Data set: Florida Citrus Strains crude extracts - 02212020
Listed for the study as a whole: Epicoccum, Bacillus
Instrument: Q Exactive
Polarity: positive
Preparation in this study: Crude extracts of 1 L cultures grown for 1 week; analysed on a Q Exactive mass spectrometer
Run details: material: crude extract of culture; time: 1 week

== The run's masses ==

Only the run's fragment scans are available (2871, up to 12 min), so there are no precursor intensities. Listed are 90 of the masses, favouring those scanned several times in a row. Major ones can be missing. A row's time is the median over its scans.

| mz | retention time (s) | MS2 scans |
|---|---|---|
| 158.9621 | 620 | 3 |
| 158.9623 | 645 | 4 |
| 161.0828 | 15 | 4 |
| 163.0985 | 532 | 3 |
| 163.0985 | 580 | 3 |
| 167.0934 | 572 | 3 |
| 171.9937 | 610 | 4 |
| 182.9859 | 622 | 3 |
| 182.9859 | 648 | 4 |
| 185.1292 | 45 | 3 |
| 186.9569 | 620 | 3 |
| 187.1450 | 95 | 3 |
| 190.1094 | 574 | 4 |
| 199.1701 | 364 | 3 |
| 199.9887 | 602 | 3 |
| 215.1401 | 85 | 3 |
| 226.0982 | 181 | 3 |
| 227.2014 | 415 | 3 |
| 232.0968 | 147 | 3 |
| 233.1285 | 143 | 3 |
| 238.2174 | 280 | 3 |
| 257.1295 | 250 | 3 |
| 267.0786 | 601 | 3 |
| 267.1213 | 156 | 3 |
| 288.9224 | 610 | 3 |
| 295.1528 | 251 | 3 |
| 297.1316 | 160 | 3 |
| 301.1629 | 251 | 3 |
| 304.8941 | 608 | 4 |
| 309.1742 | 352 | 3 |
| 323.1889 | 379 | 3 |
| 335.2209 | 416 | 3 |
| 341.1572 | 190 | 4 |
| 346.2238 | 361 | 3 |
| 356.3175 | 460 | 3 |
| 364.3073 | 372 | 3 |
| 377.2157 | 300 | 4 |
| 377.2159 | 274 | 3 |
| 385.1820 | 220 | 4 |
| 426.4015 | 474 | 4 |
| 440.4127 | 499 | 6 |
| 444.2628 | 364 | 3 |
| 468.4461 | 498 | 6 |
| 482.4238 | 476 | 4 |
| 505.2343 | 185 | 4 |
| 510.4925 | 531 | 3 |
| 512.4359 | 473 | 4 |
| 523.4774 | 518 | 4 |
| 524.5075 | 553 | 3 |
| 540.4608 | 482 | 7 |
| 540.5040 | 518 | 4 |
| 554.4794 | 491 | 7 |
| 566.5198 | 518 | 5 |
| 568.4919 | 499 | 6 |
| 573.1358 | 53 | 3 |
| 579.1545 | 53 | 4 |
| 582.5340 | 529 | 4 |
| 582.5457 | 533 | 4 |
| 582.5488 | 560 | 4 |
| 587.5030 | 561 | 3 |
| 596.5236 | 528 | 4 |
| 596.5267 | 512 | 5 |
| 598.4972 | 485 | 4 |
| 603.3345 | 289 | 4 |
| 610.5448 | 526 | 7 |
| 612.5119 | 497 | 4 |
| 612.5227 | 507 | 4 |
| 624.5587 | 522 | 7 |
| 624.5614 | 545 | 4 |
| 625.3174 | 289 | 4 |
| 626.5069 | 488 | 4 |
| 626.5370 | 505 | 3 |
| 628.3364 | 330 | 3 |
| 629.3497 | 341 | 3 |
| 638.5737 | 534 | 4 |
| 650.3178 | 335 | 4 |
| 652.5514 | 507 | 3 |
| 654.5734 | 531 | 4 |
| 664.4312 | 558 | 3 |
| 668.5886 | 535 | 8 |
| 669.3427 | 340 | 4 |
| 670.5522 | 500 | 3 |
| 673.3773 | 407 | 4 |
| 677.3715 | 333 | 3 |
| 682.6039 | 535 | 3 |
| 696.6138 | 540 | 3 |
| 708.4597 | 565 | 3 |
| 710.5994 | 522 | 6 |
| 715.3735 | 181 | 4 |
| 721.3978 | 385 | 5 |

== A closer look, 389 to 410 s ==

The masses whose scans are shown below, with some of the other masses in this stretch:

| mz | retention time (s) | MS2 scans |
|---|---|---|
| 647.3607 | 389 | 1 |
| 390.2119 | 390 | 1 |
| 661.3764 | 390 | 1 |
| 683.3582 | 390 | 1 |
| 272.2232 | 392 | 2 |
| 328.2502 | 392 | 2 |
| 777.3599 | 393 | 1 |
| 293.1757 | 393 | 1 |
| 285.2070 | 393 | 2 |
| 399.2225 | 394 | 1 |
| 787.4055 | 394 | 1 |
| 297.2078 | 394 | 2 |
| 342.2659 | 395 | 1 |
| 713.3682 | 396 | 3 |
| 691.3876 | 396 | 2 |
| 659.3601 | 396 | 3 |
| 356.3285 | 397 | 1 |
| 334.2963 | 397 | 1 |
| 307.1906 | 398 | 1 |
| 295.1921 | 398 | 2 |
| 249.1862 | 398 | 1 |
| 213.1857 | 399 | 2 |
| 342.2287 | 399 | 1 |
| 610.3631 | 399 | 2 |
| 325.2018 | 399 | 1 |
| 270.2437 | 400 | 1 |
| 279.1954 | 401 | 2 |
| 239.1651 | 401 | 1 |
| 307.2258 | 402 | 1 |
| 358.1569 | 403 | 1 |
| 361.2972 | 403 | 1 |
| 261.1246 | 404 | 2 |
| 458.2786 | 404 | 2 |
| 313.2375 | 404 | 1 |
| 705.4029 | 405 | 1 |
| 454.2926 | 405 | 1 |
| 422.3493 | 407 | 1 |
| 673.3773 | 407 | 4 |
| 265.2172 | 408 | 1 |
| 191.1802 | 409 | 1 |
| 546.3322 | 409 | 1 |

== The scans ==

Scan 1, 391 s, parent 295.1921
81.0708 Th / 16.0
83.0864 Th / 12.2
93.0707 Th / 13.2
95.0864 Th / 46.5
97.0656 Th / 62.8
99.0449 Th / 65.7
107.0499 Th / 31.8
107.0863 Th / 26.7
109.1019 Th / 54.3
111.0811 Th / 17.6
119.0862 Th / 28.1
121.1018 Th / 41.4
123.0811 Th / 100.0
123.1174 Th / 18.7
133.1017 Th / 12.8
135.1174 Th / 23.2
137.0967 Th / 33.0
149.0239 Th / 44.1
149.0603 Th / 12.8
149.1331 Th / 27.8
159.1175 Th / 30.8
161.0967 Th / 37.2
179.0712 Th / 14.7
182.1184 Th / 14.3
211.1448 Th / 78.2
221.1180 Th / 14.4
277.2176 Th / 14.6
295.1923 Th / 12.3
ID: Composition C17H27O4+; not identified further.
Fragment ions: 81.0708: C6H9+; 83.0864: C6H11+; 93.0707: C7H9+; 95.0864: C7H11+; 97.0656: C6H9O+; 99.0449: C5H7O2+; 107.0499: C7H7O+; 107.0863: C8H11+; 109.1019: C8H13+; 111.0811: C7H11O+; 119.0862: C9H11+; 121.1018: C9H13+; 123.0811: C8H11O+; 123.1174: C9H15+; 133.1017: C10H13+; 135.1174: C10H15+; 137.0967: C9H13O+; 149.0239: C8H5O3+; 149.0603: C9H9O2+; 149.1331: C11H17+; 159.1175: C12H15+; 161.0967: C11H13O+; 179.0712: C10H11O3+; 221.1180: C13H17O3+; 295.1923: precursor

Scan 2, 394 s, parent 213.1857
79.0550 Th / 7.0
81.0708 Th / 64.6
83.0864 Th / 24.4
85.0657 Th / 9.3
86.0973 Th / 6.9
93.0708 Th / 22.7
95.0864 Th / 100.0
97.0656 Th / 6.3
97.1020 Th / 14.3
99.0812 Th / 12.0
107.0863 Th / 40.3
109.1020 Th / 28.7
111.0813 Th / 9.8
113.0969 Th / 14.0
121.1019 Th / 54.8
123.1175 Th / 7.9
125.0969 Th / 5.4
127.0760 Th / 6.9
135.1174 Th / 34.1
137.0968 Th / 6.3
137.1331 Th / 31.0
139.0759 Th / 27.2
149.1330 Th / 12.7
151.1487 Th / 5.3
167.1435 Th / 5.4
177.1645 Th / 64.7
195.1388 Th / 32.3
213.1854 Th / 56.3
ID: C13H25O2+; most likely C13H24O2 as [M+H]+. No structure assigned.
Fragment ions: 79.0550: C6H7+; 81.0708: C6H9+; 83.0864: C6H11+; 85.0657: C5H9O+; 93.0708: C7H9+; 95.0864: C7H11+; 97.0656: C6H9O+; 97.1020: C7H13+; 99.0812: C6H11O+; 107.0863: C8H11+; 109.1020: C8H13+; 111.0813: C7H11O+; 113.0969: C7H13O+; 123.1175: C9H15+; 125.0969: C8H13O+; 127.0760: C7H11O2+; 135.1174: C10H15+; 137.1331: C10H17+; 149.1330: C11H17+; 151.1487: C11H19+; 167.1435: C11H19O+; 177.1645: C13H21+; 213.1854: precursor

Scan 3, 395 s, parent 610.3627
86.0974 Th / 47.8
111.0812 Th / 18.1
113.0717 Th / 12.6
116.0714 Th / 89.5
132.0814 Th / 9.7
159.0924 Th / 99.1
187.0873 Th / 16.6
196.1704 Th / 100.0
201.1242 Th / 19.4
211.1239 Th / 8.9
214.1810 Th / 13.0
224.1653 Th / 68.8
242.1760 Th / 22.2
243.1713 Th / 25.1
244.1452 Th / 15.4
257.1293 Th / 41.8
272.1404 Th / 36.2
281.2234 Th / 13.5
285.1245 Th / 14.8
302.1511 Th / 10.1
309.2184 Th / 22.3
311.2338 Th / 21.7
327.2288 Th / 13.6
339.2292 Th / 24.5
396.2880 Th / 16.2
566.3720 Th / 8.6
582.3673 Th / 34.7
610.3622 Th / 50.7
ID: C33H48N5O6+; most likely C33H47N5O6 as [M+H]+. No structure assigned.
Fragment ions: 86.0974: C5H12N+; 111.0812: C7H11O+; 113.0717: C5H9N2O+; 116.0714: C5H10NO2+; 132.0814: C9H10N+; 159.0924: C10H11N2+; 187.0873: C11H11N2O+; 196.1704: C12H22NO+; 201.1242: C9H17N2O3+; 211.1239: C14H15N2+; 214.1810: C12H24NO2+; 224.1653: C13H22NO2+; 242.1760: C13H24NO3+; 243.1713: C12H23N2O3+; 244.1452: C14H18N3O+; 257.1293: C15H17N2O2+; 272.1404: C15H18N3O2+; 281.2234: C16H29N2O2+; 285.1245: C16H17N2O3+; 302.1511: C16H20N3O3+; 309.2184: C17H29N2O3+; 311.2338: C17H31N2O3+; 327.2288: C17H31N2O4+; 339.2292: C18H31N2O4+; 396.2880: C21H38N3O4+; 566.3720: C32H48N5O4+; 582.3673: C32H48N5O5+; 610.3622: precursor

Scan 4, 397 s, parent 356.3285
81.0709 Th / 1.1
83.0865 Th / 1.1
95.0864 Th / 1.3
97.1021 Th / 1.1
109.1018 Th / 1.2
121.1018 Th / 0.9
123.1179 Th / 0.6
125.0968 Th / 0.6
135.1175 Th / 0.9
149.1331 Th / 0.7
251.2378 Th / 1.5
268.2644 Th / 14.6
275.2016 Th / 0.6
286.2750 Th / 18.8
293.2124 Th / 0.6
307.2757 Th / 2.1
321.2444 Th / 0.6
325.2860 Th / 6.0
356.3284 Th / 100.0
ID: C20H42N3O2+; most likely C20H41N3O2 as [M+H]+. No structure assigned.
Fragment ions: 81.0709: C6H9+; 83.0865: C6H11+; 95.0864: C7H11+; 97.1021: C7H13+; 109.1018: C8H13+; 121.1018: C9H13+; 135.1175: C10H15+; 251.2378: C17H31O+; 268.2644: C17H34NO+; 286.2750: C17H36NO2+; 307.2757: C19H35N2O+; 325.2860: C19H37N2O2+; 356.3284: precursor

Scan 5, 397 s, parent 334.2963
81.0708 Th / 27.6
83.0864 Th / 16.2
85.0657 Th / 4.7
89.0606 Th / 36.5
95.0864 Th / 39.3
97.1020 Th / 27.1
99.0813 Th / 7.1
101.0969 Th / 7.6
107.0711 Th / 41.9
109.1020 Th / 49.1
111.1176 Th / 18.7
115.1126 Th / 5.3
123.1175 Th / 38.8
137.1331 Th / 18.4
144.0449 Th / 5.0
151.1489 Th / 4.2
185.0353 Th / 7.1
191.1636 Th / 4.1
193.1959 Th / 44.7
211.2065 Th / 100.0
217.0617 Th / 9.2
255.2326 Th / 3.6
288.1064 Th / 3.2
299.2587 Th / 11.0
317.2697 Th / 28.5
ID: Ion formula probably C18H40NO4+.
Fragment ions: 81.0708: C6H9+; 83.0864: C6H11+; 85.0657: C5H9O+; 95.0864: C7H11+; 97.1020: C7H13+; 99.0813: C6H11O+; 101.0969: C6H13O+; 107.0711: C4H11O3+; 109.1020: C8H13+; 111.1176: C8H15+; 115.1126: C7H15O+; 123.1175: C9H15+; 137.1331: C10H17+; 151.1489: C11H19+; 299.2587: C18H35O3+; 317.2697: C18H37O4+

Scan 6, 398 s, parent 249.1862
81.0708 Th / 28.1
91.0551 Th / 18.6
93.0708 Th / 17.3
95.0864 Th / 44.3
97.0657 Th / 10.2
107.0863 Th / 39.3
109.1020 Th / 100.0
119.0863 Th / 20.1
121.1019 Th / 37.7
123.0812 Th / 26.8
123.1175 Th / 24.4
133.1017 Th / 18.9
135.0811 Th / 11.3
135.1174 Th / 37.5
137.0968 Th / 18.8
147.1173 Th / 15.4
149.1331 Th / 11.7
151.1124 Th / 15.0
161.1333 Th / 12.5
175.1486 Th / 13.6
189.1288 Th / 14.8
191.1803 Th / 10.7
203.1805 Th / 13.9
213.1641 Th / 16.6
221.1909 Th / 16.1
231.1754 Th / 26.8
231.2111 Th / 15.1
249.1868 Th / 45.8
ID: Composition C16H25O2+; not identified further.
Fragment ions: 81.0708: C6H9+; 91.0551: C7H7+; 93.0708: C7H9+; 95.0864: C7H11+; 97.0657: C6H9O+; 107.0863: C8H11+; 109.1020: C8H13+; 119.0863: C9H11+; 121.1019: C9H13+; 123.0812: C8H11O+; 123.1175: C9H15+; 133.1017: C10H13+; 135.0811: C9H11O+; 135.1174: C10H15+; 137.0968: C9H13O+; 147.1173: C11H15+; 149.1331: C11H17+; 151.1124: C10H15O+; 161.1333: C12H17+; 175.1486: C13H19+; 189.1288: C13H17O+; 191.1803: C14H23+; 203.1805: C15H23+; 213.1641: C16H21+; 221.1909: C15H25O+; 231.1754: C16H23O+; 249.1868: precursor

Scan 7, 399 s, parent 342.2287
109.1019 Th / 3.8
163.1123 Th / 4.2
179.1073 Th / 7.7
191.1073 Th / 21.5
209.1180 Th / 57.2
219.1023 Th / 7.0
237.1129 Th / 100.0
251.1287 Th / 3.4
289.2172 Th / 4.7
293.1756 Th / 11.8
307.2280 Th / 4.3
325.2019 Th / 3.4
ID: C18H32NO5+; most likely C18H28O5 as [M+NH4]+. No structure assigned. Some main peaks are unassigned, so the spectrum may be mixed.

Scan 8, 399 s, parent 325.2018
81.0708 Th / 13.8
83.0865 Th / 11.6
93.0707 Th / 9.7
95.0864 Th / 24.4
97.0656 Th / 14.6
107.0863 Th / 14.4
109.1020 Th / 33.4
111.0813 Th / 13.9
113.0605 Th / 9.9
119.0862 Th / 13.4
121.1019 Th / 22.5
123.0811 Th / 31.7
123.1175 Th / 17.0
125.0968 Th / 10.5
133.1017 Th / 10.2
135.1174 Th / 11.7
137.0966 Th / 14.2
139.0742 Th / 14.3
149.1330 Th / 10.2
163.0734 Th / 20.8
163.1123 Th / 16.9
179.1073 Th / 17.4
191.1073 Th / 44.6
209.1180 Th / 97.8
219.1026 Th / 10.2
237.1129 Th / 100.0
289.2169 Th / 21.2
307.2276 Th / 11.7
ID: Appears at about the same time as scan 7, and the two masses fit one molecule, C18H28O5, as [M+NH4]+ there and [M+H]+ here. So this ion is probably C18H29O5+.
Fragment ions: 81.0708: C6H9+; 83.0865: C6H11+; 93.0707: C7H9+; 95.0864: C7H11+; 97.0656: C6H9O+; 107.0863: C8H11+; 109.1020: C8H13+; 111.0813: C7H11O+; 113.0605: C6H9O2+; 119.0862: C9H11+; 121.1019: C9H13+; 123.0811: C8H11O+; 123.1175: C9H15+; 125.0968: C8H13O+; 133.1017: C10H13+; 135.1174: C10H15+; 137.0966: C9H13O+; 149.1330: C11H17+; 163.1123: C11H15O+; 179.1073: C11H15O2+; 191.1073: C12H15O2+; 209.1180: C12H17O3+; 237.1129: C13H17O4+

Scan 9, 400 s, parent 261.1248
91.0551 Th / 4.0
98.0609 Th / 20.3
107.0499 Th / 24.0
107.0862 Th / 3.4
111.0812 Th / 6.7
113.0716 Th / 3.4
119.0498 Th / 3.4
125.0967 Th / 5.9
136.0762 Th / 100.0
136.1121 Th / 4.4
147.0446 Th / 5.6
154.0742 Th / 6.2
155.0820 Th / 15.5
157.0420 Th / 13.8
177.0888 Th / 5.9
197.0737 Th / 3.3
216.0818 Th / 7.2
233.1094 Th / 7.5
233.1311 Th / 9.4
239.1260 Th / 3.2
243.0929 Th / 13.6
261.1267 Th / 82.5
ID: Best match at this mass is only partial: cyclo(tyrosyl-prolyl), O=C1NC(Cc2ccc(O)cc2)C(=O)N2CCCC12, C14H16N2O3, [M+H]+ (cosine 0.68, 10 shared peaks). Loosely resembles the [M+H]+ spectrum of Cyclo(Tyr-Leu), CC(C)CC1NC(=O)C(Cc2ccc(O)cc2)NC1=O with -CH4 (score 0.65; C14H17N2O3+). Formula candidates: C14H17N2O3+, score 0.30. By mass alone: 155.0820 C7H11N2O2+, 136.0762 C8H10NO+, 125.0967 C8H13O+, 111.0812 C7H11O+, 107.0499 C7H7O+, 98.0609 C5H8NO+.

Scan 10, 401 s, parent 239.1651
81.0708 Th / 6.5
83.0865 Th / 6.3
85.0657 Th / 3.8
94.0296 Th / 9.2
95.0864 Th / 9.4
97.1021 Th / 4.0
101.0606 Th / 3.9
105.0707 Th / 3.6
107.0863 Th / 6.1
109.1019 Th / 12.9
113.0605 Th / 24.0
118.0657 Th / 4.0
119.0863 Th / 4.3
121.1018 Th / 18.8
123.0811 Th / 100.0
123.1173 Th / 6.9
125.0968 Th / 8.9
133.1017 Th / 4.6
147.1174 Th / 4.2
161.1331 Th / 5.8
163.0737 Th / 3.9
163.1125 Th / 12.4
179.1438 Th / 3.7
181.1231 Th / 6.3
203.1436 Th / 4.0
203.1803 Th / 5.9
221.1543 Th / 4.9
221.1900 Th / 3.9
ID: Composition C14H23O3+; not identified further.
Fragment ions: 81.0708: C6H9+; 83.0865: C6H11+; 95.0864: C7H11+; 97.1021: C7H13+; 107.0863: C8H11+; 109.1019: C8H13+; 113.0605: C6H9O2+; 119.0863: C9H11+; 121.1018: C9H13+; 123.0811: C8H11O+; 123.1173: C9H15+; 125.0968: C8H13O+; 133.1017: C10H13+; 147.1174: C11H15+; 161.1331: C12H17+; 163.1125: C11H15O+; 181.1231: C11H17O2+; 203.1436: C14H19O+; 221.1543: C14H21O2+

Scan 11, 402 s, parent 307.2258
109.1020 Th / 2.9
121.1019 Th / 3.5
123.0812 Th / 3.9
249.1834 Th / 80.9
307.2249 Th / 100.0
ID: C17H32NaO3+; most likely C17H32O3 as [M+Na]+. No structure assigned.
Fragment ions: 121.1019: C9H13+; 123.0812: C8H11O+; 249.1834: C14H26NaO2+; 307.2249: precursor

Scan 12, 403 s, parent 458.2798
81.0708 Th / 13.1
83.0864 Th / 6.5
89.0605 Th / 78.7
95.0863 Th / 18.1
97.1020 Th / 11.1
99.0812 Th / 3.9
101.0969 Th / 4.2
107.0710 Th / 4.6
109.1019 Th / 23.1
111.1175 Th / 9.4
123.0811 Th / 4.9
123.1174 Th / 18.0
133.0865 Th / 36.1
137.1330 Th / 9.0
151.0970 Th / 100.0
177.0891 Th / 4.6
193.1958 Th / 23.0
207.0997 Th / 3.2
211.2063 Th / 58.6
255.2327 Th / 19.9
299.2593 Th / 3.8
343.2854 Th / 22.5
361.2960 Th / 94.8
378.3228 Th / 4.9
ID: Formula candidates: C20H44NO8S+, score 0.43. By mass alone: 137.1330 C10H17+, 133.0865 C6H13O3+, 123.1174 C9H15+, 111.1175 C8H15+, 109.1019 C8H13+, 97.1020 C7H13+, 95.0863 C7H11+, 89.0605 C4H9O2+, 83.0864 C6H11+, 81.0708 C6H9+.

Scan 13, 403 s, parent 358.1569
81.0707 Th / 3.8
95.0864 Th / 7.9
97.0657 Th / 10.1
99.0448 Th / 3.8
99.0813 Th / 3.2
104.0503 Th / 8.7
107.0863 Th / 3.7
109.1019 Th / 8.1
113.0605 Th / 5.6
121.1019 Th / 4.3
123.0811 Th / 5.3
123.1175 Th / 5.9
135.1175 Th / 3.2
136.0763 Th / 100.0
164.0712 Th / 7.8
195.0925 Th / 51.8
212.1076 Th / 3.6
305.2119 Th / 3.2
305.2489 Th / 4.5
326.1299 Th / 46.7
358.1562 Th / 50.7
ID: Ion formula probably C22H20N3O2+.
Fragment ions: 95.0864: C7H11+; 97.0657: C6H9O+; 104.0503: C7H6N+; 109.1019: C8H13+; 113.0605: C6H9O2+; 121.1019: C9H13+; 123.0811: C8H11O+; 136.0763: C8H10NO+; 164.0712: C9H10NO2+; 195.0925: C13H11N2+; 326.1299: C21H16N3O+; 358.1562: precursor

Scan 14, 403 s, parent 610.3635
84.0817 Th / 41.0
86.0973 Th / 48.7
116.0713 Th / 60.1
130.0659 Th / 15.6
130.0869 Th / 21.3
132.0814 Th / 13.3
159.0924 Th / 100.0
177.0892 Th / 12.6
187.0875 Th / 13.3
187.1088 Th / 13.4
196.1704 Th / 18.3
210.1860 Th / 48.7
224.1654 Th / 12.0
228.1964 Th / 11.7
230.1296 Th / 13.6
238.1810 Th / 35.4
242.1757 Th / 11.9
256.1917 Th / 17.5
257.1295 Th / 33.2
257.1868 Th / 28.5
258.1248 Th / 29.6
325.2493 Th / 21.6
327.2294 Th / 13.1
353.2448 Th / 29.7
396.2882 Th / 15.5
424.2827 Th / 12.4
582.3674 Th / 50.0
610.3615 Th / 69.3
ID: Ion formula probably C33H48N5O6+. This scan alone may not settle the call.
Fragment ions: 84.0817: C5H10N+; 86.0973: C5H12N+; 116.0713: C5H10NO2+; 130.0659: C9H8N+; 130.0869: C6H12NO2+; 132.0814: C9H10N+; 159.0924: C10H11N2+; 187.0875: C11H11N2O+; 187.1088: C8H15N2O3+; 196.1704: C12H22NO+; 210.1860: C13H24NO+; 224.1654: C13H22NO2+; 228.1964: C13H26NO2+; 230.1296: C13H16N3O+; 238.1810: C14H24NO2+; 242.1757: C13H24NO3+; 256.1917: C14H26NO3+; 257.1295: C15H17N2O2+; 257.1868: C13H25N2O3+; 258.1248: C14H16N3O2+; 325.2493: C18H33N2O3+; 327.2294: C17H31N2O4+; 353.2448: C19H33N2O4+; 396.2882: C21H38N3O4+; 424.2827: C22H38N3O5+; 582.3674: C32H48N5O5+; 610.3615: precursor

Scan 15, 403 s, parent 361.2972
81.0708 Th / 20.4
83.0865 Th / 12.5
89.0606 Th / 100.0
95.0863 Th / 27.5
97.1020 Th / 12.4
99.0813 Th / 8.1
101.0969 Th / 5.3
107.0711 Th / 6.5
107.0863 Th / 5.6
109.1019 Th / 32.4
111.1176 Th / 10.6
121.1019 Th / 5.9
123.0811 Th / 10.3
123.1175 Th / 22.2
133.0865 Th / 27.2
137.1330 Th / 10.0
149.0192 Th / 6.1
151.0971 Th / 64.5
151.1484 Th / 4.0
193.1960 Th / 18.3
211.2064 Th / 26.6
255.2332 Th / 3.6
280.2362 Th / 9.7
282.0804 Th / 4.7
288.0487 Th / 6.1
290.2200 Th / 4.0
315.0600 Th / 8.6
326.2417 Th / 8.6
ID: Formula candidates: C20H41O5+, score 0.48. By mass alone: 137.1330 C10H17+, 133.0865 C6H13O3+, 123.1175 C9H15+, 123.0811 C8H11O+, 121.1019 C9H13+, 111.1176 C8H15+, 109.1019 C8H13+, 107.0863 C8H11+, 107.0711 C4H11O3+, 101.0969 C6H13O+, 99.0813 C6H11O+, 97.1020 C7H13+, 95.0863 C7H11+, 89.0606 C4H9O2+, 83.0865 C6H11+, 81.0708 C6H9+.

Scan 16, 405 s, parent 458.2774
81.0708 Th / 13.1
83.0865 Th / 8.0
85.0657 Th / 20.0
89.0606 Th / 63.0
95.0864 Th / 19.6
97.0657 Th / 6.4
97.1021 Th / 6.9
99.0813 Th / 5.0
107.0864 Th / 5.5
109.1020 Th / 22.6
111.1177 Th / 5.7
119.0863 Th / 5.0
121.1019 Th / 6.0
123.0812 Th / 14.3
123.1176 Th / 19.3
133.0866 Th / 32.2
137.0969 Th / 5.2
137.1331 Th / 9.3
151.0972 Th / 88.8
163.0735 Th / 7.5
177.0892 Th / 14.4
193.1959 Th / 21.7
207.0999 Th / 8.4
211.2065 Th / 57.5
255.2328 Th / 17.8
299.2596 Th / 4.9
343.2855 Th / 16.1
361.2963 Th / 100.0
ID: By mass alone: 151.0972 C6H15O4+, 137.1331 C10H17+, 137.0969 C9H13O+, 133.0866 C6H13O3+, 123.1176 C9H15+, 123.0812 C8H11O+, 121.1019 C9H13+, 111.1177 C8H15+, 109.1020 C8H13+, 107.0864 C8H11+, 97.1021 C7H13+, 97.0657 C6H9O+, 95.0864 C7H11+, 89.0606 C4H9O2+, 85.0657 C5H9O+, 83.0865 C6H11+, 81.0708 C6H9+.

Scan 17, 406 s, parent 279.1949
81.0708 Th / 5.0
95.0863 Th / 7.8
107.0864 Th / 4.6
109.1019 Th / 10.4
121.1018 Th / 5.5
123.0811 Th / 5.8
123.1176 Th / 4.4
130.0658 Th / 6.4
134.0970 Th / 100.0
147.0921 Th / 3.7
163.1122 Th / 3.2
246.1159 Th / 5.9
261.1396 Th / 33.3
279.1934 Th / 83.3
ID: Composition C15H28NaO3+; not identified further. Another ion of the same compound would help confirm this. Some main peaks are unassigned, so the spectrum may be mixed.

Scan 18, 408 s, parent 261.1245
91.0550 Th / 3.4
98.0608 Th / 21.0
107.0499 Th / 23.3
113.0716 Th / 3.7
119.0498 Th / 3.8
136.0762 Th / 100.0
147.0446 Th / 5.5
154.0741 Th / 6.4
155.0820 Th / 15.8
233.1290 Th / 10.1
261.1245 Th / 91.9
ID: Formula C14H16N2O3, ion [M+H]+. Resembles cyclo(tyrosyl-prolyl) (C1CCN2C(=O)C(Cc3ccc(O)cc3)NC(=O)C12) but not peak for peak; possibly an isomer.
Fragment ions: 98.0608: C5H8NO+; 107.0499: C7H7O+; 113.0716: C5H9N2O+; 119.0498: C8H7O+; 136.0762: C8H10NO+; 147.0446: C9H7O2+; 155.0820: C7H11N2O2+; 233.1290: C13H17N2O2+; 261.1245: precursor

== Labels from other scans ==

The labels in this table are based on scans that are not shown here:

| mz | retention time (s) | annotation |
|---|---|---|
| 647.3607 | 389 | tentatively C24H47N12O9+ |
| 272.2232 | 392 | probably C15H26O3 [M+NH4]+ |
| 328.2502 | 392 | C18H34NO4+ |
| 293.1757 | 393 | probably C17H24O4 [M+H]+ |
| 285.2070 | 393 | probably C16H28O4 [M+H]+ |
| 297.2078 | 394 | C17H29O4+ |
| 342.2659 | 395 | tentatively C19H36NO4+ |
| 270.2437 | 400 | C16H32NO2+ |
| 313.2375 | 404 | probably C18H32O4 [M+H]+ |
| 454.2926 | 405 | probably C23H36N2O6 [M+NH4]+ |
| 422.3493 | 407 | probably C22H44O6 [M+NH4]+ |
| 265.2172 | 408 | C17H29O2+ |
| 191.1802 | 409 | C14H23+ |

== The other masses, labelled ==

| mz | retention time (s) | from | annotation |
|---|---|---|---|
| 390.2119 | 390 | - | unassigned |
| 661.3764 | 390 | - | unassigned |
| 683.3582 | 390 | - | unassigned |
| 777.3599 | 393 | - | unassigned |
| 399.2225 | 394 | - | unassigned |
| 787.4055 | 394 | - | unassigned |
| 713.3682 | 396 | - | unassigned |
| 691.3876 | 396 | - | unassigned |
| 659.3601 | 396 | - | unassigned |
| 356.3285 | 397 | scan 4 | probably C20H41N3O2 [M+H]+ |
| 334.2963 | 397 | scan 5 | tentatively C18H40NO4+ |
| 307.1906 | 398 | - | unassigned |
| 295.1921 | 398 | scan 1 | C17H27O4+ |
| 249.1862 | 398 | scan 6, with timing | probably [M+H-2H2O]+ of the molecule that gives 285.2070 (C16H28O4) |
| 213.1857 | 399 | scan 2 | probably C13H24O2 [M+H]+ |
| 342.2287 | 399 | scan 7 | probably C18H28O5 [M+NH4]+ (the spectrum may be mixed) |
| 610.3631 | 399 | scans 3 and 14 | probably C33H47N5O6 [M+H]+ |
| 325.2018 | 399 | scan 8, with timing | probably [M+H]+ of the molecule that gives 342.2287 (C18H28O5) |
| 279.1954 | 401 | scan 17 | probably C15H28NaO3+ (the spectrum may be mixed) |
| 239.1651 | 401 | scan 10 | C14H23O3+ |
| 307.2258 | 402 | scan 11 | probably C17H32O3 [M+Na]+ |
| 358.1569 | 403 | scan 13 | tentatively C22H20N3O2+ |
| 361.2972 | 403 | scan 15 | unassigned |
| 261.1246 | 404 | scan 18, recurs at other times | tentatively cyclo(tyrosyl-prolyl) or an isomer, C14H16N2O3 [M+H]+ (perhaps background, or a peak's tail) |
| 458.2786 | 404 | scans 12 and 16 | unassigned |
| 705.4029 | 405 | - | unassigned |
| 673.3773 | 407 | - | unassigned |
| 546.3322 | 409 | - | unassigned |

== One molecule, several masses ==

- At 393 s, 2 masses probably come from one molecule, C16H28O4: 285.2070 [M+H]+ and 249.1862 [M+H-2H2O]+.
- At 399 s, 2 masses probably come from one molecule, C18H28O5: 342.2287 [M+NH4]+ and 325.2018 [M+H]+.